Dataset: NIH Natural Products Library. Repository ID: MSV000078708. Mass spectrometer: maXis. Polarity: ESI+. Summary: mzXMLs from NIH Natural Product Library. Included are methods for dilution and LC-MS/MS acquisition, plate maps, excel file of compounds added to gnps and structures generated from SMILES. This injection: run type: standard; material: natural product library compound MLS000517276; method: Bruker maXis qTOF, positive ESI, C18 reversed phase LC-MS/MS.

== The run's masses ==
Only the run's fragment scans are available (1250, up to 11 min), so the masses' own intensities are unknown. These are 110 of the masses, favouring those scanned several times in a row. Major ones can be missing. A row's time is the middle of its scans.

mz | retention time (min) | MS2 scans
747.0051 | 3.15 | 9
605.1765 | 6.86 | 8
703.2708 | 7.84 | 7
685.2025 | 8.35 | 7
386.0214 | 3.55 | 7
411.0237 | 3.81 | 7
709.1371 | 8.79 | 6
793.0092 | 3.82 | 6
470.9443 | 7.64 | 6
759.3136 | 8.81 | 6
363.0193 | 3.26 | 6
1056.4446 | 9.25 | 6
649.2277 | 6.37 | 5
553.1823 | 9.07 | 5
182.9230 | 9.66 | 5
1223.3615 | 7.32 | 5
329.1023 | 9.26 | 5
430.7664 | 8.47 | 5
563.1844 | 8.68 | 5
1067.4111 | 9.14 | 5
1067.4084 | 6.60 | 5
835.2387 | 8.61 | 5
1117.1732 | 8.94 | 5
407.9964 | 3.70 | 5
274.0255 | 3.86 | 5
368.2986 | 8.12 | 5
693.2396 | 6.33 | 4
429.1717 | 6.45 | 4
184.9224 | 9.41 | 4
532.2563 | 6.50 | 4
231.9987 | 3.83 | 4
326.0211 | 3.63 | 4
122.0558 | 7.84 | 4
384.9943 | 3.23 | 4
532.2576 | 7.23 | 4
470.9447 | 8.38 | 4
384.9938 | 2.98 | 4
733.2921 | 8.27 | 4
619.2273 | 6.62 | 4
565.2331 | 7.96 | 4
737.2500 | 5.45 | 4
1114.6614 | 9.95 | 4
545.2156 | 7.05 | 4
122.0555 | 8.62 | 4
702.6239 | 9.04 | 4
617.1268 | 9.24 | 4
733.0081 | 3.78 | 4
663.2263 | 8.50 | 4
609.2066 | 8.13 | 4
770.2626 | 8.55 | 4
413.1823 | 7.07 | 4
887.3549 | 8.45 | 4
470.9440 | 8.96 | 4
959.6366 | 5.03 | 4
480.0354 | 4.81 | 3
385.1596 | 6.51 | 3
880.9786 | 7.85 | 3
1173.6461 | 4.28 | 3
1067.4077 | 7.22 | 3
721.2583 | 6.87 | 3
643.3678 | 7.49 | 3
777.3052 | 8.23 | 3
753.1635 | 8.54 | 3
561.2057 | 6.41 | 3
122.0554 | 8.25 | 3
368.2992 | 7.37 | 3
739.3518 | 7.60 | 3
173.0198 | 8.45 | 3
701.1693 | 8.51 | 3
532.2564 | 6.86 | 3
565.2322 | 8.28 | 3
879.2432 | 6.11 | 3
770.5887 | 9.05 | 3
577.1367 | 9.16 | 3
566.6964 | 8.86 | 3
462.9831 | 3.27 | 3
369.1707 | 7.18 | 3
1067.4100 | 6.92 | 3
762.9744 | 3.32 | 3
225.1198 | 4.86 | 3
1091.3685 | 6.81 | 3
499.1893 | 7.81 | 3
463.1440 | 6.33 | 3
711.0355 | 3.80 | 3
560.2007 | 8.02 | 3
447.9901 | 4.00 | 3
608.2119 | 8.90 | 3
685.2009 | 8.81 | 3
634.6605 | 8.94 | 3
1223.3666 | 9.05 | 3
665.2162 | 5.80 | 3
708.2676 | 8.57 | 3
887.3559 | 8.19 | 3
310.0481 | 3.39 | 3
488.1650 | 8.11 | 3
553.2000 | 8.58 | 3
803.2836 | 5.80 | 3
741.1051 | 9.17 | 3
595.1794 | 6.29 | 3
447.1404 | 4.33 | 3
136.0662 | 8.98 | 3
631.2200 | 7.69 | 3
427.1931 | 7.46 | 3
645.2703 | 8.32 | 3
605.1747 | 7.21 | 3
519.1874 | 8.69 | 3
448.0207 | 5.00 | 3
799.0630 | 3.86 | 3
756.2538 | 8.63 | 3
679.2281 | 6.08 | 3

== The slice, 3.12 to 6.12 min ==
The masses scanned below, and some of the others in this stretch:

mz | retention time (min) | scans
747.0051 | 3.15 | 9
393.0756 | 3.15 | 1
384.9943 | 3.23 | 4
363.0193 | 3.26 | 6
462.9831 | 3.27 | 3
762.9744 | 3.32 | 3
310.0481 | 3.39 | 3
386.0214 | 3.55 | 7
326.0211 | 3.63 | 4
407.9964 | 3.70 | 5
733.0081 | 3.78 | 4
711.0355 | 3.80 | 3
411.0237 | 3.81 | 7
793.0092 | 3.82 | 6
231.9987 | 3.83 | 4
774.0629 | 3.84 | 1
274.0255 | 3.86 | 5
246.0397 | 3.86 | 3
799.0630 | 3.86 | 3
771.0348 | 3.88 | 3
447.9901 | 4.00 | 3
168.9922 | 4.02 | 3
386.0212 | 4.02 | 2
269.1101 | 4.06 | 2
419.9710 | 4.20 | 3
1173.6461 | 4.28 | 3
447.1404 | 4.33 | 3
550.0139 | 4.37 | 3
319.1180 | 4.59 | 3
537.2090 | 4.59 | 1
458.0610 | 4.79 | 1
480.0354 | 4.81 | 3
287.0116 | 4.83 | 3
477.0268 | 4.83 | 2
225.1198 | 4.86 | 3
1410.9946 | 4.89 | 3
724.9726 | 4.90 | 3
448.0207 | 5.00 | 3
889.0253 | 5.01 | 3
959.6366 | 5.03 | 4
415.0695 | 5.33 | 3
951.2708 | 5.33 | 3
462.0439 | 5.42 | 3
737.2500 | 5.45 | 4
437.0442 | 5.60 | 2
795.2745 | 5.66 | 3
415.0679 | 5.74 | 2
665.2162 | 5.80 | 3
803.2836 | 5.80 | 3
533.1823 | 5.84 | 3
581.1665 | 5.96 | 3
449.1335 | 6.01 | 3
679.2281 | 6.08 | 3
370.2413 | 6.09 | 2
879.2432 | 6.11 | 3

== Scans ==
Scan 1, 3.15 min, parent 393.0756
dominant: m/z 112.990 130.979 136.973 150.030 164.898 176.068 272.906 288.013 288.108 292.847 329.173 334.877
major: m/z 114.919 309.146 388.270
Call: Tentative composition C20H14ClN4O3+. A better scan would help confirm this.

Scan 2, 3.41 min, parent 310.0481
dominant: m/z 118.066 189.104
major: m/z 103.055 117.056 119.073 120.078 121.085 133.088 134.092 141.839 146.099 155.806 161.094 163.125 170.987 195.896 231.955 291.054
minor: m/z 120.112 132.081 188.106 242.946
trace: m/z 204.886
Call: No annotation.

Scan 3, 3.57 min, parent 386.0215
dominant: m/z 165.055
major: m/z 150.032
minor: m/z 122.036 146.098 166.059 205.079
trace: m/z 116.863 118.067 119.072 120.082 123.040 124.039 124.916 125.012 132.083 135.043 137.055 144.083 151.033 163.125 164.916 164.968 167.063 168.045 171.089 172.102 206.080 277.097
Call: No confident match or formula.

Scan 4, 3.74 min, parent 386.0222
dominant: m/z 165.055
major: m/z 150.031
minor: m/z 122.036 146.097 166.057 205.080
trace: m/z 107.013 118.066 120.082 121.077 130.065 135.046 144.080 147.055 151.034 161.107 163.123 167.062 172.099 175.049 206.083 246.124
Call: Not annotated.

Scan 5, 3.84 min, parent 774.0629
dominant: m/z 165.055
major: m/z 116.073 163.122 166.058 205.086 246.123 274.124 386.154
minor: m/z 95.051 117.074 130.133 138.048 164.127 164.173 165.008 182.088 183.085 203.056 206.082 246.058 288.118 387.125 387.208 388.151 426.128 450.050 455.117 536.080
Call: Unassigned.

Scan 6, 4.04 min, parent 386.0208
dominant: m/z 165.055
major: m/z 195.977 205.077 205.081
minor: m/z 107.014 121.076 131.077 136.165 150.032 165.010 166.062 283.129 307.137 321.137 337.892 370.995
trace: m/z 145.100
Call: Tentative formulas, best first: C14H13ClN3O6S+ 0.10.

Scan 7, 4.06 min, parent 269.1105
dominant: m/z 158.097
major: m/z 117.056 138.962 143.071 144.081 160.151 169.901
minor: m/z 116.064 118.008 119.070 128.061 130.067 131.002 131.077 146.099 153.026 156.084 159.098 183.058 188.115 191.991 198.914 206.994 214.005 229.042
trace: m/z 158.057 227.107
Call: Tentative composition C16H17N2S+.

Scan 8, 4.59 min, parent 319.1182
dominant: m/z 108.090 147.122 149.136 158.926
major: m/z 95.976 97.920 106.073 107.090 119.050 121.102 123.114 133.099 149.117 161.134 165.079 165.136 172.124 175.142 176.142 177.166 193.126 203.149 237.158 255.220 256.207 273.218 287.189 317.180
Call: No confident match or formula.

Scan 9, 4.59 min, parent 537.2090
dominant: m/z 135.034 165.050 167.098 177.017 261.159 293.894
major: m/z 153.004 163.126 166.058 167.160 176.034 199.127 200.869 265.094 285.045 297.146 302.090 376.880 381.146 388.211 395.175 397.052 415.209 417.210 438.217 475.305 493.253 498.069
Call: [M+Na]+ of C29H30N4O5; probably CC(C)C(NC(=O)C1Cc2c([nH]c3ccccc23)C2c3ccccc3C(=O)N12)C(=O)N1CCCC1C(=O)O or a near isomer. A better scan would help confirm this.
Assigned peaks: 165.050 C4H9N2O5+; 166.058 C5H9N3NaO2+; 397.052 C19H10N4NaO5+ (C10H20 lost)

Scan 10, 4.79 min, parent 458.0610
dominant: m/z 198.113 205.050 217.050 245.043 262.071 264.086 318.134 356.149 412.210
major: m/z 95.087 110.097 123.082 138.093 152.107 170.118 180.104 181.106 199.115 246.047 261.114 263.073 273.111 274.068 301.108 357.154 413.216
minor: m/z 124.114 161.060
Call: No annotation.

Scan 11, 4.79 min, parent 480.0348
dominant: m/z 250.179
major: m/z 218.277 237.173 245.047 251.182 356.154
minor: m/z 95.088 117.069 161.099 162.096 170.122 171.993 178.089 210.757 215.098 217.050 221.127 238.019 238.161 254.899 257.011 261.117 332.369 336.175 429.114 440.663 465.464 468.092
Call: Ion formula C21H20BrN3NaO2S+; adduct and structure open. A better scan would help confirm this. Some main peaks are unassigned, so the spectrum may be mixed.

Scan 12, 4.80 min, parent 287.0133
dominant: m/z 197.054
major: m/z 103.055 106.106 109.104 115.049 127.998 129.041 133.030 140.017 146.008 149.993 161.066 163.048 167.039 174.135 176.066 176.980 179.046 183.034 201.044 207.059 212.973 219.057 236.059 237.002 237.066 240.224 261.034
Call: Neutral losses: SO3 to 207.059.

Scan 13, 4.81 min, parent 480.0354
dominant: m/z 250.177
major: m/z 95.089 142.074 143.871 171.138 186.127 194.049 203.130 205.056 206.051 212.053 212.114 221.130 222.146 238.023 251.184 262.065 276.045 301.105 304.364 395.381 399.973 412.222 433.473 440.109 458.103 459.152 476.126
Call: Ion formula C21H20BrN3NaO2S+; adduct and structure open. A better scan would help confirm this.

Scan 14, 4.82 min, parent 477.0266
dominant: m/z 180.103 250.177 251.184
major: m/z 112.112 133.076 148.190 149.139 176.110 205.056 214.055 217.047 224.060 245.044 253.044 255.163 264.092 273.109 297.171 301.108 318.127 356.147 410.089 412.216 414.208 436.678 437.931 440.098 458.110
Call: Unknown.

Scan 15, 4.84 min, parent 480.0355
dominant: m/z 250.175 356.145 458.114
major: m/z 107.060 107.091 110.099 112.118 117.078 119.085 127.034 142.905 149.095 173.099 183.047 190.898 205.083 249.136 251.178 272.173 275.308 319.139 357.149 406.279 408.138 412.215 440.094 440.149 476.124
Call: Ion formula C21H20BrN3NaO2S+; adduct and structure open. A better scan would help confirm this.

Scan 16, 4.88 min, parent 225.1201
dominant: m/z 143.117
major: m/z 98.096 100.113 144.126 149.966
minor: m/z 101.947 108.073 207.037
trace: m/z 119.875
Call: Unassigned.

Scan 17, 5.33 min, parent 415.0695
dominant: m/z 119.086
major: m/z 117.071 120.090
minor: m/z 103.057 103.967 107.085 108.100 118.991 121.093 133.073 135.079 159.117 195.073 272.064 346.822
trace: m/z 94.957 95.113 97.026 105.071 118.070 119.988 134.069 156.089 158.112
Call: Tentative formulas, best first: C18H15N4O6S+ 0.09.

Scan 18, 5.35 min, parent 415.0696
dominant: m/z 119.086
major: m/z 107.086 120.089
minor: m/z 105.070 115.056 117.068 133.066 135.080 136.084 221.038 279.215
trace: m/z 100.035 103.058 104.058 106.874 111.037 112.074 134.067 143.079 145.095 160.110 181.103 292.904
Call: Tentative formulas, best first: C18H15N4O6S+ 0.11.

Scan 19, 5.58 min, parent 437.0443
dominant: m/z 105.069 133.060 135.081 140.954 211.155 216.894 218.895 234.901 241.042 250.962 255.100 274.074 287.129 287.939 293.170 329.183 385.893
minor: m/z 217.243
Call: Tentative formulas, best first: C17H23BrKN2O4+ 0.90. The first would be C17H23BrN2O4 as [M+K]+. If C17H23BrKN2O4+: fragments: 287.129 C17H19O4+, 250.962 C8H9BrKN2+, 234.901 C4H5BrKO4+, 140.954 C2H6BrO2+, 135.081 C9H11O+, 133.060 C4H9N2O3+, 105.069 C8H9+.

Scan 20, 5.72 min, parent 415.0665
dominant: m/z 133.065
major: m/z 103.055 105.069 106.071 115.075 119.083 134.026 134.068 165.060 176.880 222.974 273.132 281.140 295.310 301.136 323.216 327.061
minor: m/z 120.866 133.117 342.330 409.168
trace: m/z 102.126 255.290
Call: Tentative composition C23H21Cl2OS+. A better scan would help confirm this. Some main peaks are unassigned, so the spectrum may be mixed.

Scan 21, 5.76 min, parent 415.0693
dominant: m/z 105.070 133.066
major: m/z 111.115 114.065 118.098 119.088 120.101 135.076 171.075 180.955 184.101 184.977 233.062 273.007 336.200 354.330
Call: Tentative composition C23H21Cl2OS+. A better scan would help confirm this. Some main peaks are unassigned, so the spectrum may be mixed.

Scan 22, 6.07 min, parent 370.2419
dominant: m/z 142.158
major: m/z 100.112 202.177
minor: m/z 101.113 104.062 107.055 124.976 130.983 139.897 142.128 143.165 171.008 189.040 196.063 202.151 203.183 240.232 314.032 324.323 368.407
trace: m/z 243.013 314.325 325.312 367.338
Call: Not annotated.

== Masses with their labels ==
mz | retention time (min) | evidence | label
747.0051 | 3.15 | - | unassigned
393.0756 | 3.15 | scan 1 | tentatively C20H14ClN4O3+
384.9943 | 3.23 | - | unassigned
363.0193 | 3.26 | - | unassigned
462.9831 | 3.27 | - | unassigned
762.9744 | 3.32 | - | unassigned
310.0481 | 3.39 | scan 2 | unassigned
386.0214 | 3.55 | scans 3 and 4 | unassigned
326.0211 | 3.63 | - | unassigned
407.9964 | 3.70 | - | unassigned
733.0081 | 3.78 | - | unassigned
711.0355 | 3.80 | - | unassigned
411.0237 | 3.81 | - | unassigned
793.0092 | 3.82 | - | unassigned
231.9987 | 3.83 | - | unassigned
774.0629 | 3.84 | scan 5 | unassigned
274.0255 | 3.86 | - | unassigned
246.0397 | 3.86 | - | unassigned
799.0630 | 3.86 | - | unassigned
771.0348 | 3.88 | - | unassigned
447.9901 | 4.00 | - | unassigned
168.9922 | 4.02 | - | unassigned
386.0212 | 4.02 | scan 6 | unassigned
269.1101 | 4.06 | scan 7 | tentatively C16H17N2S+
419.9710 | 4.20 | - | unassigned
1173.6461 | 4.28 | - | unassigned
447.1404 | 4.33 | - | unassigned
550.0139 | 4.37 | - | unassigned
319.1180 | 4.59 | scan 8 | unassigned
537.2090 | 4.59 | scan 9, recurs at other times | likely CC(C)C(NC(=O)C1Cc2c([nH]c3ccccc23)C2c3ccccc3C(=O)N12)C(=O)N1CCCC1C(=O)O or an isomer, C29H30N4O5 [M+Na]+ (perhaps background, or a peak's tail)
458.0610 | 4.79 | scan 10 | unassigned
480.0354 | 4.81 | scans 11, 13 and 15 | probably C21H20BrN3NaO2S+ (the spectrum may be mixed)
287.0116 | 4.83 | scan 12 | unassigned
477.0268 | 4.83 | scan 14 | unassigned
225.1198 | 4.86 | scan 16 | unassigned
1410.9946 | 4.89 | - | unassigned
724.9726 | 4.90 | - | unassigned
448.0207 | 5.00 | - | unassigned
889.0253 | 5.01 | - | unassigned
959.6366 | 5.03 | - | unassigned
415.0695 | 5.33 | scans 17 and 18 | unassigned
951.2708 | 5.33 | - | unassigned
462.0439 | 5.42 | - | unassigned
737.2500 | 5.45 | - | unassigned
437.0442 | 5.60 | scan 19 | unassigned
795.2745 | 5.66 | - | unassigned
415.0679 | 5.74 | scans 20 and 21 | tentatively C23H21Cl2OS+ (the spectrum may be mixed)
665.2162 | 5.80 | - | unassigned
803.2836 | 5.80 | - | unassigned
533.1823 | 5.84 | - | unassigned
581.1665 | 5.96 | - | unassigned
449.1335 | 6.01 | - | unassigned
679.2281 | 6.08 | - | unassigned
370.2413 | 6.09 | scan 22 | unassigned
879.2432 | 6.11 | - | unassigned